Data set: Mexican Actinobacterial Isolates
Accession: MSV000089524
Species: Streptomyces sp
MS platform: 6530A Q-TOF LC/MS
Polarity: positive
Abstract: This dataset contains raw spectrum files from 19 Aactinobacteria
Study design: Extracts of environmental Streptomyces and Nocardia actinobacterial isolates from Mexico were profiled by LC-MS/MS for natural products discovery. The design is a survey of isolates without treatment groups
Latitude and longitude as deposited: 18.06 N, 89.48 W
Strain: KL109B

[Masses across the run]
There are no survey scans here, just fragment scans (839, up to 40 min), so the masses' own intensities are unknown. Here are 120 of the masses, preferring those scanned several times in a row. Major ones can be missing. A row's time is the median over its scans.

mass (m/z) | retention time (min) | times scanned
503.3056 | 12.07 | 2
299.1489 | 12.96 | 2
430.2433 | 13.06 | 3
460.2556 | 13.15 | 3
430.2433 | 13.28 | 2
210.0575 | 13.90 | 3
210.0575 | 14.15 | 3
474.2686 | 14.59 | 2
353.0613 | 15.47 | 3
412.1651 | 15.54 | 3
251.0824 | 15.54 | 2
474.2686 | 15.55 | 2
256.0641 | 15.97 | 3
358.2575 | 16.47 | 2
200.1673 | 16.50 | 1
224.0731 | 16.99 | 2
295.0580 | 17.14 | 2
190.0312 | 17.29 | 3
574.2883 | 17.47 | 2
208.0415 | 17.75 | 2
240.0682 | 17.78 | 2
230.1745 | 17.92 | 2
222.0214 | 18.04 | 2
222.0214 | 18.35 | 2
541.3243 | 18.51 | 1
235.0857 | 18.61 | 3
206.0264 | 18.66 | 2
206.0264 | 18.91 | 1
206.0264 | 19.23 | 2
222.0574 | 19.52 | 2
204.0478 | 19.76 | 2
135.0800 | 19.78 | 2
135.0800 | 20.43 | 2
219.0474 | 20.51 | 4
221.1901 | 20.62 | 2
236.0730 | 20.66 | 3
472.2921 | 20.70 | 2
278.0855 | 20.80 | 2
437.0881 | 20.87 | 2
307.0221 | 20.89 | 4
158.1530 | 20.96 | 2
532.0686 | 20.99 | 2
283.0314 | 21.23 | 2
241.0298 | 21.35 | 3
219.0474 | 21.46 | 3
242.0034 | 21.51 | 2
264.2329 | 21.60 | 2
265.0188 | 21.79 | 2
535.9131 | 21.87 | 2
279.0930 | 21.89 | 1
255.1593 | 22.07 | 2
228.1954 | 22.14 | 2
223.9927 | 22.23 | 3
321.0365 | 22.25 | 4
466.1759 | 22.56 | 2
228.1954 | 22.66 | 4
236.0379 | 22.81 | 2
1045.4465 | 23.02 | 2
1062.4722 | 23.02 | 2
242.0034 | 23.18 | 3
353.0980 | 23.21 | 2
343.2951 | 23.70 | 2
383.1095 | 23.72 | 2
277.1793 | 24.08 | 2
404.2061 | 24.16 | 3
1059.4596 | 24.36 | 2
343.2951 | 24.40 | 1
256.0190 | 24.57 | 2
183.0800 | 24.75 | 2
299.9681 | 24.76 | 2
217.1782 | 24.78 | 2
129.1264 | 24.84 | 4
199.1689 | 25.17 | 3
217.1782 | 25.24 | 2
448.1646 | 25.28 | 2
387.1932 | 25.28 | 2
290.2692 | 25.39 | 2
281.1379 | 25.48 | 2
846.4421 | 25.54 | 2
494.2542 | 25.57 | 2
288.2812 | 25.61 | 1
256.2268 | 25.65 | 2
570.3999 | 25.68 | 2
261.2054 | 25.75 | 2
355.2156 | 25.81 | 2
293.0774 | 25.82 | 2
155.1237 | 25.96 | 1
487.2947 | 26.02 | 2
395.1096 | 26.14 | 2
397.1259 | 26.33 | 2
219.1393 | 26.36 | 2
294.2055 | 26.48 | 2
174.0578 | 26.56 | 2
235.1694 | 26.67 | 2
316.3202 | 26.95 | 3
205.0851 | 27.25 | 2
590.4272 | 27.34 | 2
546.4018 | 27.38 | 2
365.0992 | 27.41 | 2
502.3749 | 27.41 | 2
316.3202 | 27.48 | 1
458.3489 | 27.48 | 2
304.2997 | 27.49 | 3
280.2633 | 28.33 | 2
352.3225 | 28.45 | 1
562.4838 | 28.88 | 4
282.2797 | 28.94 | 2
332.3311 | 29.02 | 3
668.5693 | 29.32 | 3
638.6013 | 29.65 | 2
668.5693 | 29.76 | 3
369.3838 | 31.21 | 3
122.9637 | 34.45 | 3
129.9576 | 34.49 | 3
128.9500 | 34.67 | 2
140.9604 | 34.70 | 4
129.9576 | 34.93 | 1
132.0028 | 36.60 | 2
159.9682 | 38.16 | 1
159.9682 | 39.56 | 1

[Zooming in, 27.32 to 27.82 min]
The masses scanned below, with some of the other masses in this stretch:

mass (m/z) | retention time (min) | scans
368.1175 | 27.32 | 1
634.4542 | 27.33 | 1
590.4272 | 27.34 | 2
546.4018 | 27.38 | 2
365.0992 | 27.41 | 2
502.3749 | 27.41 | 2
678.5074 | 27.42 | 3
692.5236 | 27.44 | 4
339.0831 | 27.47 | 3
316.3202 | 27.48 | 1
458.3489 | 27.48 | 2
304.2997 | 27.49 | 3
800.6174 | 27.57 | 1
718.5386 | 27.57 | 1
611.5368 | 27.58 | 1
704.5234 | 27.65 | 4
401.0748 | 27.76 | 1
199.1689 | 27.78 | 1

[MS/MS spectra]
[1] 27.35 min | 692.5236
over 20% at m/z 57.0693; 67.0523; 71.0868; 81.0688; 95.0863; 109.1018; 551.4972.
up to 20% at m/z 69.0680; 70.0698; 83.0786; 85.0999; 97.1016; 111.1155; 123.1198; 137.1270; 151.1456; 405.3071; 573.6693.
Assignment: The ion is C37H75NO8P+. Estimated probability 0.99. Class: Glycerophospholipids.
Peak assignments:
57.0693 = C4H9+
67.0523 = C5H7+
69.0680 = C5H9+
71.0868 = C5H11+
81.0688 = C6H9+
85.0999 = C6H13+
95.0863 = C7H11+
97.1016 = C7H13+
109.1018 = C8H13+
111.1155 = C8H15+

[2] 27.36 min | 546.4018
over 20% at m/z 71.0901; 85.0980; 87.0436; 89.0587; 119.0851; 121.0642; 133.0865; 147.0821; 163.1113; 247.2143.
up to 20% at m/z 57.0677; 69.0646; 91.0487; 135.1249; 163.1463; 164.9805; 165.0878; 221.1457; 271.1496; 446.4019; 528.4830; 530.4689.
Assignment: The ion is C29H56NO8+. Estimated probability 0.93. Class: Phenol ethers.
Peak assignments:
87.0436 = C4H7O2+
119.0851 = C9H11+
121.0642 = C8H9O+
163.1113 = C11H15O+
163.1463 = C12H19+
271.1496 = C21H19+

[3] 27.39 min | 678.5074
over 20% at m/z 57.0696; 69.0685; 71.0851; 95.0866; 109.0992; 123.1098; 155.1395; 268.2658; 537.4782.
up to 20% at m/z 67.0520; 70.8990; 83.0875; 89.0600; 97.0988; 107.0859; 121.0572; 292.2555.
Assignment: The ion is C36H73NO8P+. Estimated probability 0.98. Class: Glycerophospholipids.
Peak assignments:
57.0696 = C4H9+
69.0685 = C5H9+
71.0851 = C5H11+
95.0866 = C7H11+
107.0859 = C8H11+
109.0992 = C8H13+
268.2658 = C17H34NO+

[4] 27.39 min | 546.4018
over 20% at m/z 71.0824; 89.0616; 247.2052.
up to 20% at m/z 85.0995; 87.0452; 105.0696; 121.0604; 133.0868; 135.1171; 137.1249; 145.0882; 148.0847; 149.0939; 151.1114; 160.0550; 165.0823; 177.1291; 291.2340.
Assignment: The ion is C29H56NO8+. A better scan would help confirm this. Some main peaks are unassigned, so the spectrum may be mixed.

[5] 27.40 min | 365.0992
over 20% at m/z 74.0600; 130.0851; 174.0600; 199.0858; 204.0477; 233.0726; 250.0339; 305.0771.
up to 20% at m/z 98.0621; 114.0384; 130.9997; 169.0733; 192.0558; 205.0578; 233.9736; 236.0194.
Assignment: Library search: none. Formula candidates: C17H21N2O3S2+ 0.35. Precursor loses C2H4O2 to 305.0771. Fragments with one fitting formula: 74.0600 C3H8NO+.

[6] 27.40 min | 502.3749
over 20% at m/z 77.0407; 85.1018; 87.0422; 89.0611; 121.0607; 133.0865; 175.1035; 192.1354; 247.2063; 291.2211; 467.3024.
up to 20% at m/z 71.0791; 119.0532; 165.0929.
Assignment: Likely formula C27H48O7 ([M+NH4]+, ion C27H52NO7+). Estimated probability 0.74.
Ranked candidates for C27H48O7 [M+NH4]+:
CCCCCCCCCc1ccc(OCCOCCOCCOCCOCCOCCO)cc1: 46%
something else: 54%
Peak assignments:
85.1018 = C6H13+
87.0422 = C4H7O2+
247.2063 = C17H27O+

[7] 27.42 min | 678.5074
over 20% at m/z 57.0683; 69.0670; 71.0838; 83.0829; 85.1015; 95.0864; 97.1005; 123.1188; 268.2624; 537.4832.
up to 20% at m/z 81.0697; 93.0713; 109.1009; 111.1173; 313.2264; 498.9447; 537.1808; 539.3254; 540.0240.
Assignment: Level 3: PE 31:0 | C36H72NO8P | [M+H]+.
Peak assignments:
57.0683 = C4H9+
71.0838 = C5H11+
81.0697 = C6H9+
85.1015 = C6H13+
93.0713 = C7H9+
95.0864 = C7H11+
97.1005 = C7H13+
109.1009 = C8H13+
111.1173 = C8H15+
268.2624 = C17H34NO+
537.4832 = C34H65O4+ loss of C2H8NO4P

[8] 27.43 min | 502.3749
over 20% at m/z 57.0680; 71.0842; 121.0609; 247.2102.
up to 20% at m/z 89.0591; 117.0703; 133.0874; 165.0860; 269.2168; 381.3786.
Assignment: Ion formula probably C27H52NO7+. Estimated probability 0.71.
Ranked candidates for C27H48O7 [M+NH4]+:
CCCCCCCCCc1ccc(OCCOCCOCCOCCOCCOCCO)cc1: 43%
CCCCCCCCCc1ccccc1OCCOCCOCCOCCOCCOCCO: 18%
something else: 39%
Peak assignments:
57.0680 = C4H9+
71.0842 = C5H11+
117.0703 = C9H9+

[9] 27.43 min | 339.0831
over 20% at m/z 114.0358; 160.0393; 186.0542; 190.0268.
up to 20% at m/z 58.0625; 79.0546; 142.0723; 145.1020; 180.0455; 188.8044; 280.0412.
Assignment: Tentatively Pyochelin Methyl Ester, COC(=O)C1CSC(C2CSC(c3ccccc3O)=N2)N1C or a related isomer (C15H18N2O3S2, [M+H]+). A better scan would help confirm this. Estimated probability 0.67.
Ranked candidates for C15H18N2O3S2 [M+H]+:
Pyochelin Methyl Ester, COC(=O)C1CSC(C2CSC(c3ccccc3O)=N2)N1C: 21%
Thiazostatin B, CN1C(C2CSC(c3ccccc3O)=N2)SCC1(C)C(=O)O: 14%
something else: 65%
Peak assignments:
79.0546 = C6H7+
114.0358 = C5H8NS+
145.1020 = C11H13+ loss of C4H6N2O3S2
160.0393 = C9H6NO2+ loss of C6H13NOS2
186.0542 = C11H8NO2+ loss of C4H11NOS2

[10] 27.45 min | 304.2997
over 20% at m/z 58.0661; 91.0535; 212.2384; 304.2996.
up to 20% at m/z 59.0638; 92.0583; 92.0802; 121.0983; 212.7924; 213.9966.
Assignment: [M]+ of C21H38N: Benzododecinium, CCCCCCCCCCCC[N+](C)(C)Cc1ccccc1, or an isomer much like it. Estimated probability 0.94. Class: Benzene and substituted derivatives.
Peak assignments:
58.0661 = C3H8N+
91.0535 = C7H7+
212.2384 = C14H30N+ loss of C7H8
304.2996 = C21H38N+ precursor

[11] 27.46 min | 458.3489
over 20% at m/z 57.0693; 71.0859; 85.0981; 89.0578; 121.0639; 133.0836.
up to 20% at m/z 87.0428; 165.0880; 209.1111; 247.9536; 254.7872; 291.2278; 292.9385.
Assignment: Tentatively CCCCCCCCCc1ccc(OCCOCCOCCOCCOCCO)cc1 or a related isomer (C25H44O6, [M+NH4]+). Estimated probability 0.51. Class: Benzene and substituted derivatives.
Ranked candidates for C25H44O6 [M+NH4]+:
CCCCCCCCCc1ccc(OCCOCCOCCOCCOCCO)cc1: 17%
CCCCCCC(C)(C)c1ccc(OCCOCCOCCOCCOCCO)cc1: 13%
something else: 70%
Peak assignments:
57.0693 = C4H9+
71.0859 = C5H11+
87.0428 = C4H7O2+
121.0639 = C8H9O+

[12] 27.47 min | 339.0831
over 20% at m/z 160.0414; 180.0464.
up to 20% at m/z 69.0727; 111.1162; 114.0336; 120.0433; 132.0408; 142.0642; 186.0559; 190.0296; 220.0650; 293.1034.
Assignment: Tentatively Pyochelin Methyl Ester, COC(=O)C1CSC(C2CSC(c3ccccc3O)=N2)N1C or a related isomer (C15H18N2O3S2, [M+H]+). A better scan would help confirm this. Estimated probability 0.61.
Ranked candidates for C15H18N2O3S2 [M+H]+:
Pyochelin Methyl Ester, COC(=O)C1CSC(C2CSC(c3ccccc3O)=N2)N1C: 21%
Thiazostatin B, CN1C(C2CSC(c3ccccc3O)=N2)SCC1(C)C(=O)O: 14%
something else: 65%
Peak assignments:
120.0433 = C7H6NO+
142.0642 = C10H8N+ loss of C5H11NO3S2
160.0414 = C6H10NO2S+ loss of C9H9NOS
180.0464 = C9H10NOS+ loss of C6H9NO2S
190.0296 = C10H8NOS+ loss of C5H11NO2S

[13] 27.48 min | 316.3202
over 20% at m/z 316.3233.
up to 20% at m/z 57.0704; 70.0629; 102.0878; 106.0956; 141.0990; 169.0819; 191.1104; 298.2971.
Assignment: Ion formula probably C19H42NO2+.

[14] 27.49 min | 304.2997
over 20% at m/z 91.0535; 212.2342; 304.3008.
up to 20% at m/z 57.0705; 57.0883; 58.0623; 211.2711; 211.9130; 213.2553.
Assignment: The ion is C21H38N+. A better scan would help confirm this.

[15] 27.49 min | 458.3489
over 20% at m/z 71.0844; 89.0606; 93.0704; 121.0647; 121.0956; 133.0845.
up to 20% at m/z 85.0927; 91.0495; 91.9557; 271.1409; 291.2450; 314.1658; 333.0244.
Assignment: Ion formula probably C25H48NO6+. Estimated probability 0.85.
Ranked candidates for C25H44O6 [M+NH4]+:
CCCCCCCCCc1ccc(OCCOCCOCCOCCOCCO)cc1: 37%
something else: 63%
Peak assignments:
71.0844 = C5H11+
93.0704 = C7H9+
121.0647 = C8H9O+

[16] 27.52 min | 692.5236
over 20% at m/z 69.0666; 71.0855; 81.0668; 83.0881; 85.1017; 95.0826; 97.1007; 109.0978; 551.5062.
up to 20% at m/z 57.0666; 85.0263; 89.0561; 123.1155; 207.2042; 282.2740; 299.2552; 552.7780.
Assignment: [M+H]+ of PE 32:0, C37H74NO8P (rule-based lipid annotation).
Peak assignments:
71.0855 = C5H11+
85.1017 = C6H13+
97.1007 = C7H13+
123.1155 = C9H15+
299.2552 = C18H35O3+
551.5062 = C35H67O4+ loss of C2H8NO4P

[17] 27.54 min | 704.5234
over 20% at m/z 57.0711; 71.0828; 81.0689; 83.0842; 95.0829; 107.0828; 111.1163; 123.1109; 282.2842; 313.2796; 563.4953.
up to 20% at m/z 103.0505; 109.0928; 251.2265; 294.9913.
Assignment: Lipid: PE 33:1 (C38H74NO8P, [M+H]+).
Peak assignments:
57.0711 = C4H9+
81.0689 = C6H9+
83.0842 = C6H11+
111.1163 = C8H15+

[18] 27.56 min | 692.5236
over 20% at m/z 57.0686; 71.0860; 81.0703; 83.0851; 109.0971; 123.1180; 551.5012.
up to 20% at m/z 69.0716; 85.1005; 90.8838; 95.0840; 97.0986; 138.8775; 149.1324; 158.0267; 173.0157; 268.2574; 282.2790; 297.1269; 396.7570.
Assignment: Level 3: PE 32:0 | C37H74NO8P | [M+H]+.
Peak assignments:
57.0686 = C4H9+
69.0716 = C5H9+
71.0860 = C5H11+
81.0703 = C6H9+
83.0851 = C6H11+
85.1005 = C6H13+
95.0840 = C7H11+
123.1180 = C9H15+
149.1324 = C11H17+
551.5012 = C35H67O4+ loss of C2H8NO4P

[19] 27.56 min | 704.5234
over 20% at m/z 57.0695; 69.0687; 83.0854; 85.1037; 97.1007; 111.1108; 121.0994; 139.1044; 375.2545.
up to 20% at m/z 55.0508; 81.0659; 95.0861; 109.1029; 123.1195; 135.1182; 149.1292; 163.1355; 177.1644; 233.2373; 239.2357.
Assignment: Likely formula C38H71O8P ([M+NH4]+, ion C38H75NO8P+). Estimated probability 0.97.
Ranked candidates for C38H74NO8P [M+H]+:
CCCCCCCCCCCCCCCC(=O)OCC(COP(=O)(O)OCCN)OC(=O)CCCCCCCC1CC1CCCCCC: 4%
something else: 96%
Peak assignments:
57.0695 = C4H9+
69.0687 = C5H9+
83.0854 = C6H11+
95.0861 = C7H11+
97.1007 = C7H13+
121.0994 = C9H13+
135.1182 = C10H15+
239.2357 = C16H31O+
375.2545 = C23H35O4+

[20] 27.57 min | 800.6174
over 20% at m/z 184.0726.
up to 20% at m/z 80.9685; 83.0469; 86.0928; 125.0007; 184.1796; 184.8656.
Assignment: The ion is best explained as C45H87NO8P+.
Peak assignments:
125.0007 = C2H6O4P+
184.0726 = C5H15NO4P+

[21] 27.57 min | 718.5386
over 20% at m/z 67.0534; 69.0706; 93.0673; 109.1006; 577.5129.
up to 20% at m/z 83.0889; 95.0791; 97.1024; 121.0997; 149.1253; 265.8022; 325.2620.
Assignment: [M+H]+ of PE 34:1, C39H76NO8P (rule-based lipid annotation).
Peak assignments:
67.0534 = C5H7+
69.0706 = C5H9+
97.1024 = C7H13+
109.1006 = C8H13+
121.0997 = C9H13+

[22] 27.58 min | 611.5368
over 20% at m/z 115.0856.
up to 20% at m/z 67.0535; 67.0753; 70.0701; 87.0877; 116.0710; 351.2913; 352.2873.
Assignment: Likely NAOrn 15:0/16:0, CCCCCCCCCCCCCCC(=O)OC(CCCCCCCC)CCCCCCC(=O)NC(CCCN)C(=O)O or a close isomer (C36H70N2O5, [M+H]+). Estimated probability 0.82. Class: Carboxylic acids and derivatives.
Peak assignments:
67.0535 = C5H7+
115.0856 = C5H11N2O+
116.0710 = C5H10NO2+
351.2913 = C22H39O3+
352.2873 = C21H38NO3+

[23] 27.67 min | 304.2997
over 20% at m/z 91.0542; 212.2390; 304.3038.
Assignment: The ion is C21H38N+. Estimated probability 1.00. Class: Benzene and substituted derivatives.
Peak assignments:
91.0542 = C7H7+
212.2390 = C14H30N+ loss of C7H8

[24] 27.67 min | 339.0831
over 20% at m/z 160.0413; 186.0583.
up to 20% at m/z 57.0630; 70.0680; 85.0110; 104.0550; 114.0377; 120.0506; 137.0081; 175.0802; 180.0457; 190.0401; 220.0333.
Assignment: Tentatively Pyochelin Methyl Ester, COC(=O)C1CSC(C2CSC(c3ccccc3O)=N2)N1C or a related isomer (C15H18N2O3S2, [M+H]+). Estimated probability 0.62.
Ranked candidates for C15H18N2O3S2 [M+H]+:
Pyochelin Methyl Ester, COC(=O)C1CSC(C2CSC(c3ccccc3O)=N2)N1C: 21%
Thiazostatin B, CN1C(C2CSC(c3ccccc3O)=N2)SCC1(C)C(=O)O: 21%
something else: 58%
Peak assignments:
85.0110 = C4H5S+
114.0377 = C5H8NS+
137.0081 = C4H9OS2+
160.0413 = C6H10NO2S+ loss of C9H9NOS
175.0802 = C8H15O2S+ loss of C7H4N2OS
186.0583 = C8H12NO2S+ loss of C7H7NOS

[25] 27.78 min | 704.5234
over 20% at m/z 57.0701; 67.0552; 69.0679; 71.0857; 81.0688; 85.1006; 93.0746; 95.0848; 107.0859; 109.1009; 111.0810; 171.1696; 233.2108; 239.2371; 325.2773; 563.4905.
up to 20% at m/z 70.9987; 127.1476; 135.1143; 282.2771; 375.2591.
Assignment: Likely formula C38H74NO8P ([M+H]+, ion C38H75NO8P+). Estimated probability 0.74.
Ranked candidates:
CCCCCCCCCCCCCCCC(=O)OCC(COP(=O)(O)OCCN)OC(=O)CCCCCCCC1CC1CCCCCC as [M+H]+: 17%
CCCCCCCC=CCCCCCCCC(=O)OCC(COP(=O)(O)OC)OC(=O)CCCCCCCC=CCCCCCCC as [M+NH4]+: 4%
something else: 79%
Peak assignments:
57.0701 = C4H9+
67.0552 = C5H7+
69.0679 = C5H9+
71.0857 = C5H11+
81.0688 = C6H9+
85.1006 = C6H13+
95.0848 = C7H11+
107.0859 = C8H11+
109.1009 = C8H13+
111.0810 = C7H11O+
127.1476 = C9H19+
233.2108 = C13H29O3+
239.2371 = C16H31O+
282.2771 = C18H36NO+

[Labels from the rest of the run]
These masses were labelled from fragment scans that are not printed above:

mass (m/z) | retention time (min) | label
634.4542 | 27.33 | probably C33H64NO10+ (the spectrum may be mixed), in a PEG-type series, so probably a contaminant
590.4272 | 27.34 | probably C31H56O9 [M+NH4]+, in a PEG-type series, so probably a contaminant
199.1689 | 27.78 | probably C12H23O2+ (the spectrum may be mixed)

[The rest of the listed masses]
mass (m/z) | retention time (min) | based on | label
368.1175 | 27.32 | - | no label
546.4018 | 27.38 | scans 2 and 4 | C29H56NO8+, in a PEG-type series, so probably a contaminant
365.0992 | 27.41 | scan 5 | no label
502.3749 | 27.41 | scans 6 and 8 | probably C27H48O7 [M+NH4]+, in a PEG-type series, so probably a contaminant
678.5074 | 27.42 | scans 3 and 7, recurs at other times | PE 31:0, C36H72NO8P [M+H]+ (perhaps background, or a peak's tail)
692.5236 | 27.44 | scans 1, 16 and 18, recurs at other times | PE 32:0, C37H74NO8P [M+H]+ (perhaps background, or a peak's tail)
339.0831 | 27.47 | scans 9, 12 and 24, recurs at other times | tentatively Pyochelin Methyl Ester or an isomer, C15H18N2O3S2 [M+H]+ (perhaps background, or a peak's tail)
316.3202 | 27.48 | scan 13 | tentatively C19H42NO2+
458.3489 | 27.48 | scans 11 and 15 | tentatively CCCCCCCCCc1ccc(OCCOCCOCCOCCOCCO)cc1 or an isomer, C25H44O6 [M+NH4]+, usually a lab contaminant
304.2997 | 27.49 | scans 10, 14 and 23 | Benzododecinium or an isomer, C21H38N [M]+, usually a lab contaminant
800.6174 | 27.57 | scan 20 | C45H87NO8P+
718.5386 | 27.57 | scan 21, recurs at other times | PE 34:1, C39H76NO8P [M+H]+ (perhaps background, or a peak's tail)
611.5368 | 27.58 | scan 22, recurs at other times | likely NAOrn 15:0/16:0 or an isomer, C36H70N2O5 [M+H]+ (perhaps background, or a peak's tail)
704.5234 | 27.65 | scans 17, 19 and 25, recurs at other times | PE 33:1, C38H74NO8P [M+H]+ (perhaps background, or a peak's tail)
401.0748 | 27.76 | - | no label